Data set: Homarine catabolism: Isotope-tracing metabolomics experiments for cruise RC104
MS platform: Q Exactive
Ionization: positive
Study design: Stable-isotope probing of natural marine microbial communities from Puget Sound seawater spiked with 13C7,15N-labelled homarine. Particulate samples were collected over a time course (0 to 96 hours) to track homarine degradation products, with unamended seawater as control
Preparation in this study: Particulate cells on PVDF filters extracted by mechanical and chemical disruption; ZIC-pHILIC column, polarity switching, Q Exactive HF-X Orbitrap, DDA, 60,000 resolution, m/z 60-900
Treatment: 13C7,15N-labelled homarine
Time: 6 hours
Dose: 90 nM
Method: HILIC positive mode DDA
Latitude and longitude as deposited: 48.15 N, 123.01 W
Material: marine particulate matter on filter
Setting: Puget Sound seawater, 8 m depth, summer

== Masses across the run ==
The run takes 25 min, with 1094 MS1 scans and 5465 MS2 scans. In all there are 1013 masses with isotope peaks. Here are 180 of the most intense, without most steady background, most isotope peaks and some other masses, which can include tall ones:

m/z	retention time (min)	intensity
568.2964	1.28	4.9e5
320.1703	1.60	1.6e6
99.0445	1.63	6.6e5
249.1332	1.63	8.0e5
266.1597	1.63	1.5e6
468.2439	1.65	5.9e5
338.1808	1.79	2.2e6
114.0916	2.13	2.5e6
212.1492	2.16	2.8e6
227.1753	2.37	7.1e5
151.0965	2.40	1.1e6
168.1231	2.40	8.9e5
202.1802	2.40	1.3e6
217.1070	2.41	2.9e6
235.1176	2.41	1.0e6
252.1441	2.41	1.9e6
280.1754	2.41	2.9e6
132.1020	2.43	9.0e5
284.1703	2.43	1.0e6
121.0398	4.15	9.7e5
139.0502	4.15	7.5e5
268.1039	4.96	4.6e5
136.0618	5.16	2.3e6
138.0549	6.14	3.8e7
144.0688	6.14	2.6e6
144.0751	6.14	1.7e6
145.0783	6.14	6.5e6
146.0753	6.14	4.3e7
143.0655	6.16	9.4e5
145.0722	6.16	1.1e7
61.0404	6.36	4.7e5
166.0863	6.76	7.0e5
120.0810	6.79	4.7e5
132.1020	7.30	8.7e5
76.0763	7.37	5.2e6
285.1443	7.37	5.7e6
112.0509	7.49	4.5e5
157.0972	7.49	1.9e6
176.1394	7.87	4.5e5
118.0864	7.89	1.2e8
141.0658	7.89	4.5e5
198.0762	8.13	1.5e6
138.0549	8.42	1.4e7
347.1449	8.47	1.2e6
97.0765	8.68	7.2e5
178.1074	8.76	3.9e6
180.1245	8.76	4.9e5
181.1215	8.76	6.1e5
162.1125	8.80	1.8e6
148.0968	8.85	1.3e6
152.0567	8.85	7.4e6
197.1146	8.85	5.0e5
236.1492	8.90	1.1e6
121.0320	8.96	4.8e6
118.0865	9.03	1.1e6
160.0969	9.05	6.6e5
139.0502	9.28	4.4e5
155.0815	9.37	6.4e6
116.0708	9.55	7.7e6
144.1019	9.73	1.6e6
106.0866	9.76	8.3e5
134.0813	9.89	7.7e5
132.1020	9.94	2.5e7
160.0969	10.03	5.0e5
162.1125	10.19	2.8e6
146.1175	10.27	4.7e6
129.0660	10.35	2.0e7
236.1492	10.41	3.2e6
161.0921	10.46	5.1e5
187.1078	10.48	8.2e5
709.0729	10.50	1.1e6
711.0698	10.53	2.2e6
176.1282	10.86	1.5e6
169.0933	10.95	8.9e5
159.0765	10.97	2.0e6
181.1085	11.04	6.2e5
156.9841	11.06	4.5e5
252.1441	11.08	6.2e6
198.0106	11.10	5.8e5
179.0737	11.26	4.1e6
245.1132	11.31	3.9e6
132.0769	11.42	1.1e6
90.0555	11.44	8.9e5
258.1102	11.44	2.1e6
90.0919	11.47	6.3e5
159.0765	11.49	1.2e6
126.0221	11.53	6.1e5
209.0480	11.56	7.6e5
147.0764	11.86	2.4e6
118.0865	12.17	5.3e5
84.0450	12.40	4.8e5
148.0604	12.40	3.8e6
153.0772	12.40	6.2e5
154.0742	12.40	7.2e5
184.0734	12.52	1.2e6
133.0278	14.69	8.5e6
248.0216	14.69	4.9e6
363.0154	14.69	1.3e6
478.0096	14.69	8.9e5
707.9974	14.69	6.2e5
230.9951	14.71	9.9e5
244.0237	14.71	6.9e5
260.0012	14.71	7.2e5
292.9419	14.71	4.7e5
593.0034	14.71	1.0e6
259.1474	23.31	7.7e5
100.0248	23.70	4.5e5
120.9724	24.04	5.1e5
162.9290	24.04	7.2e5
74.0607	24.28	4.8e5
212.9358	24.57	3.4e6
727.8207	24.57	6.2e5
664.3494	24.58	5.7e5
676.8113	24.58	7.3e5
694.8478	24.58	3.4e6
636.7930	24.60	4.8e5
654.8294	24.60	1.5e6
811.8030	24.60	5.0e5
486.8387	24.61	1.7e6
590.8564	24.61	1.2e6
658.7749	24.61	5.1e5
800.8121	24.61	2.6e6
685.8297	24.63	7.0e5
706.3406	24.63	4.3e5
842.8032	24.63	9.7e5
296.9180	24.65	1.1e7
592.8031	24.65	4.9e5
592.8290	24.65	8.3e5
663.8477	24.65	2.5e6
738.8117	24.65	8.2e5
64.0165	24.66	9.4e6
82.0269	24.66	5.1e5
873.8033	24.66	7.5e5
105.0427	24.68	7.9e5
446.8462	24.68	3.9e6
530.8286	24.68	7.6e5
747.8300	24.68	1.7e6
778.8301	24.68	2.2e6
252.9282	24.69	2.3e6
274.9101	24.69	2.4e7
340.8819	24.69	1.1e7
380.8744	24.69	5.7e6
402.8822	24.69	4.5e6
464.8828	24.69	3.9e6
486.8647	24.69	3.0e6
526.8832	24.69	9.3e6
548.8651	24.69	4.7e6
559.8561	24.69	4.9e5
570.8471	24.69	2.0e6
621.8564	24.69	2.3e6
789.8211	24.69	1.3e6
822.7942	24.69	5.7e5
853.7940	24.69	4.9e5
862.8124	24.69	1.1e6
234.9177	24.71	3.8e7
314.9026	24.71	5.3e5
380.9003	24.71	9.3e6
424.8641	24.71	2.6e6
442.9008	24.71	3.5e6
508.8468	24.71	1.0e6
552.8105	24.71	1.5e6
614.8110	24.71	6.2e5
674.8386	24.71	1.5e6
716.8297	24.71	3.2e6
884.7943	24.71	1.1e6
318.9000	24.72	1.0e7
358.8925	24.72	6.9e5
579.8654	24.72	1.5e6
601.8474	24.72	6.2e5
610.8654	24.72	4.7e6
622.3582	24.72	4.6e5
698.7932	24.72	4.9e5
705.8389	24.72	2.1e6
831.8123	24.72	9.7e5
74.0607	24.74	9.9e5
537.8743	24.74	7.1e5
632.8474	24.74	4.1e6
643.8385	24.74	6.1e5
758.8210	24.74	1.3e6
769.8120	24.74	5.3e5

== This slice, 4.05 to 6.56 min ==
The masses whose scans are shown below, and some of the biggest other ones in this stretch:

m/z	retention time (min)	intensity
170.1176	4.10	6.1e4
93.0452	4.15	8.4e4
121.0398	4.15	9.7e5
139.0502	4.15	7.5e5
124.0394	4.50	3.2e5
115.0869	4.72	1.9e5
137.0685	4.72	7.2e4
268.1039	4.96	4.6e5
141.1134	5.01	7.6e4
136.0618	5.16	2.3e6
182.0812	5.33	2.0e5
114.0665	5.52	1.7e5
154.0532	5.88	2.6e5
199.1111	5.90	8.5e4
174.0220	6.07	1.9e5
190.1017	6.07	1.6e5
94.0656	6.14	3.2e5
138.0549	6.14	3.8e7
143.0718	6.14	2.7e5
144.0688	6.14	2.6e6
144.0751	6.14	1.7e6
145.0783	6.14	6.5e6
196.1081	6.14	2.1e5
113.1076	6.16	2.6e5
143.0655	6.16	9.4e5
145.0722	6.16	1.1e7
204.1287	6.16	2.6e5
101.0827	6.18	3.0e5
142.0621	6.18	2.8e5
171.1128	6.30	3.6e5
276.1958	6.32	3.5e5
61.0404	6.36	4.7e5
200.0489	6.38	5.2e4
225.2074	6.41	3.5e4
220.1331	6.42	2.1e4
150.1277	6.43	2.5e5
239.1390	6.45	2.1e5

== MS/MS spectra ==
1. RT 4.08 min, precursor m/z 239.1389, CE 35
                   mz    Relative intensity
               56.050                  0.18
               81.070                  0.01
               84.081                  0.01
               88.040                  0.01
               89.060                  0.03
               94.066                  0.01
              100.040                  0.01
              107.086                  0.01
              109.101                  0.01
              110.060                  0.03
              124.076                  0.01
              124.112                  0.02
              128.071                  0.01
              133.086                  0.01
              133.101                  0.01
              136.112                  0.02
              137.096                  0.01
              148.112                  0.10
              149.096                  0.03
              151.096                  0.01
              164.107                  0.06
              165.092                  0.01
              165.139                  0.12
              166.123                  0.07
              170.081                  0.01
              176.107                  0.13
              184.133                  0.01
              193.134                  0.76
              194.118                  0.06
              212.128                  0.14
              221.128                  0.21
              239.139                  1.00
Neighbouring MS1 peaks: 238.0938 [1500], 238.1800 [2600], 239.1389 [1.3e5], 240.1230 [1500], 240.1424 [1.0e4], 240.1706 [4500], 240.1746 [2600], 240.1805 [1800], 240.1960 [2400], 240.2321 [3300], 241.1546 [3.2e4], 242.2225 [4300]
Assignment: The ion is C12H19N2O3+.
Peak formulas, by exact mass: 56.050: C3H6N+ (C9H13NO3 lost); 110.060: C6H8NO+ (C6H11NO2 lost); 148.112: C10H14N+ (C2H5NO3 lost); 164.107: C10H14NO+ (C2H5NO2 lost); 165.139: C10H17N2+ (C2H2O3 lost); 166.123: C10H16NO+ (C2H3NO2 lost); 176.107: C11H14NO+ (CH5NO2 lost); 193.134: C11H17N2O+ (CH2O2 lost); 194.118: C11H16NO2+ (CH3NO lost); 212.128: C11H18NO3+ (HCN lost); 221.128: C12H17N2O2+ (H2O lost); 239.139: precursor

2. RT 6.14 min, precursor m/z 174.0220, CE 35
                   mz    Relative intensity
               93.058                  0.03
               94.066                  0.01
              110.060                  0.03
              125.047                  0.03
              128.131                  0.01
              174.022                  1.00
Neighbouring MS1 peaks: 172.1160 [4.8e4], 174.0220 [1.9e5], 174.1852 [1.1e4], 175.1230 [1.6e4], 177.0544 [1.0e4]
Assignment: Likely formula C6H7NO3S ([M+H]+, ion C6H8NO3S+).
Possible structures (probability): 6-methylpyridine-3-sulfonic acid, Cc1ccc(S(=O)(=O)O)cn1 as [M+H]+: 0.10; Metanilic acid, Nc1cccc(S(=O)(=O)O)c1 as [M+H]+: 0.08; Sulfanilic acid, Nc1ccc(S(=O)(=O)O)cc1 as [M+H]+: 0.06; 1-methylpyridin-1-ium-4-sulfonic acid, C[n+]1ccc(S(=O)(=O)O)cc1 as [M]+: 0.04; something else: 0.72
Peak formulas, by exact mass: 93.058: C6H7N+•; 94.066: C6H8N+ (SO3 lost); 110.060: C6H8NO+ (O2S lost); 125.047: C6H7NO2+•; 174.022: precursor

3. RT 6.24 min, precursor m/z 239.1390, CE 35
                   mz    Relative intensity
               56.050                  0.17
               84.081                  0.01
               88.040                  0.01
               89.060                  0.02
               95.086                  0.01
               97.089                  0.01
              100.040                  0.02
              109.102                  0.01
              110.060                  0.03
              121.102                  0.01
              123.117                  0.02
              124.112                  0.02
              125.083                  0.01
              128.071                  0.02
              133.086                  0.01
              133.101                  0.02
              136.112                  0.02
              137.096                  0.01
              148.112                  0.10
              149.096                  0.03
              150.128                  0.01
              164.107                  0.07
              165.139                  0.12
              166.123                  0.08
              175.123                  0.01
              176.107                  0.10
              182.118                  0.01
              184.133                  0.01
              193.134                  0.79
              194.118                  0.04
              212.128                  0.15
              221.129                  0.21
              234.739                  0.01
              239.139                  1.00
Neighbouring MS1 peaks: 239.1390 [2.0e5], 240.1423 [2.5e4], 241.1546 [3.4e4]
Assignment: The ion is C12H19N2O3+.
Possible structures for C12H18N2O3 [M+H]+ (probability): O=C(O)C1C2CNCC(C2)C2CCCC(=O)N21: 0.04; 2-amino-6-(2-formyl-5-methylpyrrol-1-yl)hexanoic acid, Cc1ccc(C=O)n1CCCCC(N)C(=O)O (in silico): 0.04; O=C(O)C1CC2(CN1)CC1(CCCC1)NC2=O: 0.03; something else: 0.89
Peak formulas, by exact mass: 56.050: C3H6N+ (C9H13NO3 lost); 110.060: C6H8NO+ (C6H11NO2 lost); 148.112: C10H14N+ (C2H5NO3 lost); 149.096: C10H13O+ (C2H6N2O2 lost); 164.107: C10H14NO+ (C2H5NO2 lost); 165.139: C10H17N2+ (C2H2O3 lost); 166.123: C10H16NO+ (C2H3NO2 lost); 176.107: C11H14NO+ (CH5NO2 lost); 193.134: C11H17N2O+ (CH2O2 lost); 194.118: C11H16NO2+ (CH3NO lost); 212.128: C11H18NO3+ (HCN lost); 221.129: C12H17N2O2+ (H2O lost); 239.139: precursor

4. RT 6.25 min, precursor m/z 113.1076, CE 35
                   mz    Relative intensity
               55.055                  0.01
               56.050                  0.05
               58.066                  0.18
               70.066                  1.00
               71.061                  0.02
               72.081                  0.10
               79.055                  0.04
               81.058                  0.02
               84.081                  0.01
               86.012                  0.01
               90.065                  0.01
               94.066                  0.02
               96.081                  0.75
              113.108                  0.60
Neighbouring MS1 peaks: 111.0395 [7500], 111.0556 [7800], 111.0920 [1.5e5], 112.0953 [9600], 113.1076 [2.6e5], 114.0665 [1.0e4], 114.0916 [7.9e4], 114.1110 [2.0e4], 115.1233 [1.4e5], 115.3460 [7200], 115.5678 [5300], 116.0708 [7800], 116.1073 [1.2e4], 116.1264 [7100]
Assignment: Likely formula C6H12N2 ([M+H]+, ion C6H13N2+).
Peak formulas, by exact mass: 56.050: C3H6N+ (C3H7N lost); 58.066: C3H8N+ (C3H5N lost); 70.066: C4H8N+ (C2H5N lost); 72.081: C4H10N+ (C2H3N lost); 96.081: C6H10N+ (NH3 lost); 113.108: precursor

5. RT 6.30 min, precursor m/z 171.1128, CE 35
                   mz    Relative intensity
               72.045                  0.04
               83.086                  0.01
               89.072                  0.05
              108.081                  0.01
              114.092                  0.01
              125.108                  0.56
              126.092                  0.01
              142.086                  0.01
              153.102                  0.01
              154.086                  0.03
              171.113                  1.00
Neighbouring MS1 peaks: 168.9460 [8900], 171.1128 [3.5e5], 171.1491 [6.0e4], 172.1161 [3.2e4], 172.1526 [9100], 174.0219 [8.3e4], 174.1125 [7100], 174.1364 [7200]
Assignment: Likely formula C8H14N2O2 ([M+H]+, ion C8H15N2O2+).
Peak formulas, by exact mass: 72.045: C3H6NO+ (C5H9NO lost); 89.072: C3H9N2O+ (C5H6O lost); 125.108: C7H13N2+ (CH2O2 lost); 154.086: C8H12NO2+ (NH3 lost); 171.113: precursor

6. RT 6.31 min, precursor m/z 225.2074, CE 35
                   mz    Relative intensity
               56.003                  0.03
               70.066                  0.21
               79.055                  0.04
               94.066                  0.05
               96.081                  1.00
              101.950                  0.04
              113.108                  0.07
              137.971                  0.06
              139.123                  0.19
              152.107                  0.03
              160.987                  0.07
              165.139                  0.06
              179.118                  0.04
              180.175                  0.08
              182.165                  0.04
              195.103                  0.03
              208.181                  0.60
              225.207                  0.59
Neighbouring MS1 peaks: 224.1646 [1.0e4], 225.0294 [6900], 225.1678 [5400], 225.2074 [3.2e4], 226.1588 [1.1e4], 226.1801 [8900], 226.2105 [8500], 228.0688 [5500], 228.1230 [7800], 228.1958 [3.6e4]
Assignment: Likely formula C12H24N4 ([M+H]+, ion C12H25N4+).
Possible structures for C12H24N4 [M+H]+ (probability): CC1CC2NC(C)NC3NC(C)CC(N1)C23: 0.14; 5,12-dimethyl-1,4,8,11-tetrazacyclotetradeca-4,11-diene, CC1=NCCNCCC(C)=NCCNCC1: 0.10; CC1CC2NC(C)CC3NC(C)CC(N1)N32: 0.04; something else: 0.72
Peak formulas, by exact mass: 70.066: C4H8N+ (C8H17N3 lost); 79.055: C6H7+ (C6H18N4 lost); 94.066: C6H8N+ (C6H17N3 lost); 96.081: C6H10N+ (C6H15N3 lost); 113.108: C6H13N2+ (C6H12N2 lost); 139.123: C8H15N2+ (C4H10N2 lost); 165.139: C10H17N2+ (C2H8N2 lost); 208.181: C12H22N3+ (NH3 lost); 225.207: precursor

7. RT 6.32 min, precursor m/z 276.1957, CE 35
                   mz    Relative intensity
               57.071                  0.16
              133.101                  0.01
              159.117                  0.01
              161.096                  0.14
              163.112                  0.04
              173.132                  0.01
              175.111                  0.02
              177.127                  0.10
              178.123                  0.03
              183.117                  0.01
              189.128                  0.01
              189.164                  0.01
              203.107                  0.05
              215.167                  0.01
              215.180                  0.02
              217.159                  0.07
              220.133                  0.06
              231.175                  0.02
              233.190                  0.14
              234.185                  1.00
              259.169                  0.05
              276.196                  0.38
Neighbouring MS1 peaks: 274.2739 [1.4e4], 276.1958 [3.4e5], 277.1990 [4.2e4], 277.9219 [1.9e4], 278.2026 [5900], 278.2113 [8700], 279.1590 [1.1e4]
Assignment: The ion is C17H26NO2+.
Possible structures for C17H25NO2 [M+H]+ (probability): CC(C)(C)c1cc(C2CC(=O)N2)cc(C(C)(C)C)c1O (in silico): 0.10; 3-(3,5-ditert-butyl-2-hydroxyphenyl)prop-2-enamide, CC(C)(C)c1cc(C=CC(N)=O)c(O)c(C(C)(C)C)c1: 0.03; something else: 0.87
Peak formulas, by exact mass: 57.071: C4H9+; 161.096: C11H13O+ (C6H13NO lost); 177.127: C12H17O+ (C5H9NO lost); 203.107: C13H15O2+ (C4H11N lost); 217.159: C15H21O+ (C2H5NO lost); 220.133: C13H18NO2+ (C4H8 lost); 233.190: C16H25O+ (HNCO lost); 234.185: C15H24NO+ (C2H2O lost); 259.169: C17H23O2+ (NH3 lost); 276.196: precursor

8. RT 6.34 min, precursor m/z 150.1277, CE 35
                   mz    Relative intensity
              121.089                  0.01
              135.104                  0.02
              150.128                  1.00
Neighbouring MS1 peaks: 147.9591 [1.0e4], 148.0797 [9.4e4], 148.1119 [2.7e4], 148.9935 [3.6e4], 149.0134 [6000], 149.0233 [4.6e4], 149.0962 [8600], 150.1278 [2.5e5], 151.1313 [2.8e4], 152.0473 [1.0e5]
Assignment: The ion is C10H16N+.
Peak formulas, by exact mass: 121.089: C8H11N+•; 135.104: C9H13N+•; 150.128: precursor

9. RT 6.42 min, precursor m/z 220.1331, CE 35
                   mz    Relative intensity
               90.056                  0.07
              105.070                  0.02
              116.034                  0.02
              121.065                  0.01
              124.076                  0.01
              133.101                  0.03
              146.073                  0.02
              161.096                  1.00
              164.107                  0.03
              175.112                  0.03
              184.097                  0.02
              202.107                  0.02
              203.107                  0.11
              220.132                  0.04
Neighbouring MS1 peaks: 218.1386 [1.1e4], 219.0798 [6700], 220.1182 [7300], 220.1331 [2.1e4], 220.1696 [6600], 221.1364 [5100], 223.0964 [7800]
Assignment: The ion is C13H18NO2+.
Peak formulas, by exact mass: 90.056: C3H8NO2+ (C10H10 lost); 161.096: C11H13O+ (C2H5NO lost); 203.107: C13H15O2+ (NH3 lost); 220.132: precursor

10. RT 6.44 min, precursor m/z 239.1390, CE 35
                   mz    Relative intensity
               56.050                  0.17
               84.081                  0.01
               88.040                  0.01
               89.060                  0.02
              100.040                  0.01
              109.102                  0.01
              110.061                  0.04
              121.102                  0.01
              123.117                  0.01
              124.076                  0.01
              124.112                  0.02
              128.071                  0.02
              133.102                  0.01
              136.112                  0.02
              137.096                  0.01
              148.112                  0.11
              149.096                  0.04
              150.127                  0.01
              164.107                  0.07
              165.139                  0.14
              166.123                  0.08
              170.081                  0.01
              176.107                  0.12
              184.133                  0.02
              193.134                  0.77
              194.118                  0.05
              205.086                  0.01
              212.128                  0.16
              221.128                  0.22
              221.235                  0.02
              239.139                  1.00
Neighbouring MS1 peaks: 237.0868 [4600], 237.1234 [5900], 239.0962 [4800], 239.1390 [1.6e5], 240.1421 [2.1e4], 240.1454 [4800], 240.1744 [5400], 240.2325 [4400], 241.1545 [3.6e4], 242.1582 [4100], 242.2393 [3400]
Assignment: The ion is C12H19N2O3+. Class: Carboxylic acids and derivatives.
Possible structures for C12H18N2O3 [M+H]+ (probability): O=C(O)C1C2CNCC(C2)C2CCCC(=O)N21: 0.04; 2-amino-6-(2-formyl-5-methylpyrrol-1-yl)hexanoic acid, Cc1ccc(C=O)n1CCCCC(N)C(=O)O (in silico): 0.04; O=C(O)C1CC2(CN1)CC1(CCCC1)NC2=O: 0.03; something else: 0.89
Peak formulas, by exact mass: 56.050: C3H6N+ (C9H13NO3 lost); 110.061: C6H8NO+ (C6H11NO2 lost); 148.112: C10H14N+ (C2H5NO3 lost); 149.096: C10H13O+ (C2H6N2O2 lost); 164.107: C10H14NO+ (C2H5NO2 lost); 165.139: C10H17N2+ (C2H2O3 lost); 166.123: C10H16NO+ (C2H3NO2 lost); 176.107: C11H14NO+ (CH5NO2 lost); 193.134: C11H17N2O+ (CH2O2 lost); 194.118: C11H16NO2+ (CH3NO lost); 212.128: C11H18NO3+ (HCN lost); 221.128: C12H17N2O2+ (H2O lost); 239.139: precursor

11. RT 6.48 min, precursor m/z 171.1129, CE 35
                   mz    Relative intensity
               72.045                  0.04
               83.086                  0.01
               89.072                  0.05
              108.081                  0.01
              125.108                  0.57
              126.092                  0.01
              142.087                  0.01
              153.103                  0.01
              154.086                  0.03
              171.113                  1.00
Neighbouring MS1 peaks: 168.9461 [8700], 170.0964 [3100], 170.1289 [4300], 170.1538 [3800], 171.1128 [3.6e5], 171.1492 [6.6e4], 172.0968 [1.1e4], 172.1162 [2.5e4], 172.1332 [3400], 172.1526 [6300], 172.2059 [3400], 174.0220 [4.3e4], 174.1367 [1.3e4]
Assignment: Likely formula C8H14N2O2 ([M+H]+, ion C8H15N2O2+). Class: Carboxylic acids and derivatives.
Peak formulas, by exact mass: 72.045: C3H6NO+ (C5H9NO lost); 89.072: C3H9N2O+ (C5H6O lost); 125.108: C7H13N2+ (CH2O2 lost); 154.086: C8H12NO2+ (NH3 lost); 171.113: precursor

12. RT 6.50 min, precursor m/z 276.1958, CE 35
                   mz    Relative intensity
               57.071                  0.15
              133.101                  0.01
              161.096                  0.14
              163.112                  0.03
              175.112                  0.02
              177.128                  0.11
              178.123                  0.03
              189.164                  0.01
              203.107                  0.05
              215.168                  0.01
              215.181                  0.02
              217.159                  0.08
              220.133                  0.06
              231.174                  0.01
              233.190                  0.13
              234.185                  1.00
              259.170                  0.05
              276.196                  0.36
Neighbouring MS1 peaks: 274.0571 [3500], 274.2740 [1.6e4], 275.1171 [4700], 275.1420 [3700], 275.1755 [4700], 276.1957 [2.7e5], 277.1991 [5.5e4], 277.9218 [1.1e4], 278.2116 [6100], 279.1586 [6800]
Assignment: The ion is C17H26NO2+.
Possible structures for C17H25NO2 [M+H]+ (probability): CC(C)(C)c1cc(C2CC(=O)N2)cc(C(C)(C)C)c1O (in silico): 0.10; 3-(3,5-ditert-butyl-2-hydroxyphenyl)prop-2-enamide, CC(C)(C)c1cc(C=CC(N)=O)c(O)c(C(C)(C)C)c1: 0.03; something else: 0.87
Peak formulas, by exact mass: 57.071: C4H9+; 161.096: C11H13O+ (C6H13NO lost); 177.128: C12H17O+ (C5H9NO lost); 203.107: C13H15O2+ (C4H11N lost); 217.159: C15H21O+ (C2H5NO lost); 220.133: C13H18NO2+ (C4H8 lost); 233.190: C16H25O+ (HNCO lost); 234.185: C15H24NO+ (C2H2O lost); 259.170: C17H23O2+ (NH3 lost); 276.196: precursor

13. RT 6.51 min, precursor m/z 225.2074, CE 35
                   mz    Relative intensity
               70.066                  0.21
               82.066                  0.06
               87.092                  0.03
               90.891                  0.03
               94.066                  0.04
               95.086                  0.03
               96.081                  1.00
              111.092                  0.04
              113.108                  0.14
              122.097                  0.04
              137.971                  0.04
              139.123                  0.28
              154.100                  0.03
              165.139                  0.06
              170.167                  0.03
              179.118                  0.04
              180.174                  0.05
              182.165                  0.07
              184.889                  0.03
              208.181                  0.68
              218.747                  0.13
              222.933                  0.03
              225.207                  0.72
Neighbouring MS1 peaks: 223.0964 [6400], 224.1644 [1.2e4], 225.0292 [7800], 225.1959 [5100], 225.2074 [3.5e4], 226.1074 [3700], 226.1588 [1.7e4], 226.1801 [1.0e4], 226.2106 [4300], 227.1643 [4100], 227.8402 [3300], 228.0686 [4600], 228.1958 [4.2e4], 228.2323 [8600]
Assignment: Likely formula C12H24N4 ([M+H]+, ion C12H25N4+).
Possible structures for C12H24N4 [M+H]+ (probability): CC1CC2NC(C)NC3NC(C)CC(N1)C23: 0.14; 5,12-dimethyl-1,4,8,11-tetrazacyclotetradeca-4,11-diene, CC1=NCCNCCC(C)=NCCNCC1: 0.10; CC1CC2NC(C)CC3NC(C)CC(N1)N32: 0.04; something else: 0.72
Peak formulas, by exact mass: 70.066: C4H8N+ (C8H17N3 lost); 82.066: C5H8N+ (C7H17N3 lost); 94.066: C6H8N+ (C6H17N3 lost); 96.081: C6H10N+ (C6H15N3 lost); 113.108: C6H13N2+ (C6H12N2 lost); 122.097: C8H12N+ (C4H13N3 lost); 139.123: C8H15N2+ (C4H10N2 lost); 165.139: C10H17N2+ (C2H8N2 lost); 182.165: C10H20N3+ (C2H5N lost); 208.181: C12H22N3+ (NH3 lost); 225.207: precursor

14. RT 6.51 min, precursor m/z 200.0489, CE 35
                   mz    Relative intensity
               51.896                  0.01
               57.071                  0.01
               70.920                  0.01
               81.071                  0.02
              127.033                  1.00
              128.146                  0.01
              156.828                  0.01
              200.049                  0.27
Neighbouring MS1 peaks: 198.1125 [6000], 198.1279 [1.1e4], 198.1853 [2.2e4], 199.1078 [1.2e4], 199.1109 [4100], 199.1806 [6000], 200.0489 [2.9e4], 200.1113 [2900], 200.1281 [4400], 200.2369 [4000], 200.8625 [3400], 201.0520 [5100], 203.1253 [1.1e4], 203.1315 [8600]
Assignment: Tentative composition C7H10N3O2S+.
Peak formulas, by exact mass: 127.033: C5H7N2S+ (C2H3NO2 lost); 200.049: precursor

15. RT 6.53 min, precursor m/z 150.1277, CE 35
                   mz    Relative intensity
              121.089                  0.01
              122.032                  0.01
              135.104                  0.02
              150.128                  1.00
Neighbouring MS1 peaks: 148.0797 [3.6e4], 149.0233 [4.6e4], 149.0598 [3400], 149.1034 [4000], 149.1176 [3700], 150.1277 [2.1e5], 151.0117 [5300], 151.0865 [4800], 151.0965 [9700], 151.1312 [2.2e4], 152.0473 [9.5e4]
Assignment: The ion is C10H16N+.
Peak formulas, by exact mass: 121.089: C8H11N+•; 135.104: C9H13N+•; 150.128: precursor

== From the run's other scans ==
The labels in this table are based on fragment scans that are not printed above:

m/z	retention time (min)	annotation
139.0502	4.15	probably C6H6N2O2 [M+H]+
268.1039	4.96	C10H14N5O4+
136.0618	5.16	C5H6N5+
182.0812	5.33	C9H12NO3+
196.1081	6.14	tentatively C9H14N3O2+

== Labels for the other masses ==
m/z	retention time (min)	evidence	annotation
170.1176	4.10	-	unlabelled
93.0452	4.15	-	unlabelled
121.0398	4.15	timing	probably [M+H-H2O]+ of the molecule that gives 139.0502 (C6H6N2O2)
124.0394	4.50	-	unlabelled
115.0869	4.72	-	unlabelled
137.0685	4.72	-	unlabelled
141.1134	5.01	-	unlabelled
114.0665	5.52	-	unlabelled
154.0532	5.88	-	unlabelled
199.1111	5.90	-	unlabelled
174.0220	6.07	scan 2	probably C6H7NO3S [M+H]+
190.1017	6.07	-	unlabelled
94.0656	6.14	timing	probably an in-source fragment of the molecule that gives 174.0220 (C6H7NO3S)
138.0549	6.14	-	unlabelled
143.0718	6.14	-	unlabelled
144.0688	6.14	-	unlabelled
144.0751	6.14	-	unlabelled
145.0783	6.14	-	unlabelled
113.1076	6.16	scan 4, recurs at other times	probably C6H12N2 [M+H]+ (perhaps background, or a peak's tail)
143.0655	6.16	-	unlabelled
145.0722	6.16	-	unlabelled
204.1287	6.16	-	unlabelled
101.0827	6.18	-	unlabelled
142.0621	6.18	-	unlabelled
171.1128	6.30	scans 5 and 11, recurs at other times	probably C8H14N2O2 [M+H]+ (perhaps background, or a peak's tail)
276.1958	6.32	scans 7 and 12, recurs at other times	C17H26NO2+ (perhaps background, or a peak's tail)
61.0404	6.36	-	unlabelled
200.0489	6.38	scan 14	tentatively C7H10N3O2S+
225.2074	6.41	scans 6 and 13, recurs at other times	probably C12H24N4 [M+H]+ (perhaps background, or a peak's tail)
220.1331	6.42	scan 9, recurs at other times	C13H18NO2+ (perhaps background, or a peak's tail)
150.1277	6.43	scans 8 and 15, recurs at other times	C10H16N+ (perhaps background, or a peak's tail)
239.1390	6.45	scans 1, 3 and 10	C12H19N2O3+

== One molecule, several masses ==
- At 4.15 min, 2 masses probably come from one molecule, C6H6N2O2: 139.0502 [M+H]+ and 121.0398 [M+H-H2O]+.
- At 6.07 min, 2 masses probably come from one molecule, C6H7NO3S: 174.0220 [M+H]+ and 94.0656 fragment.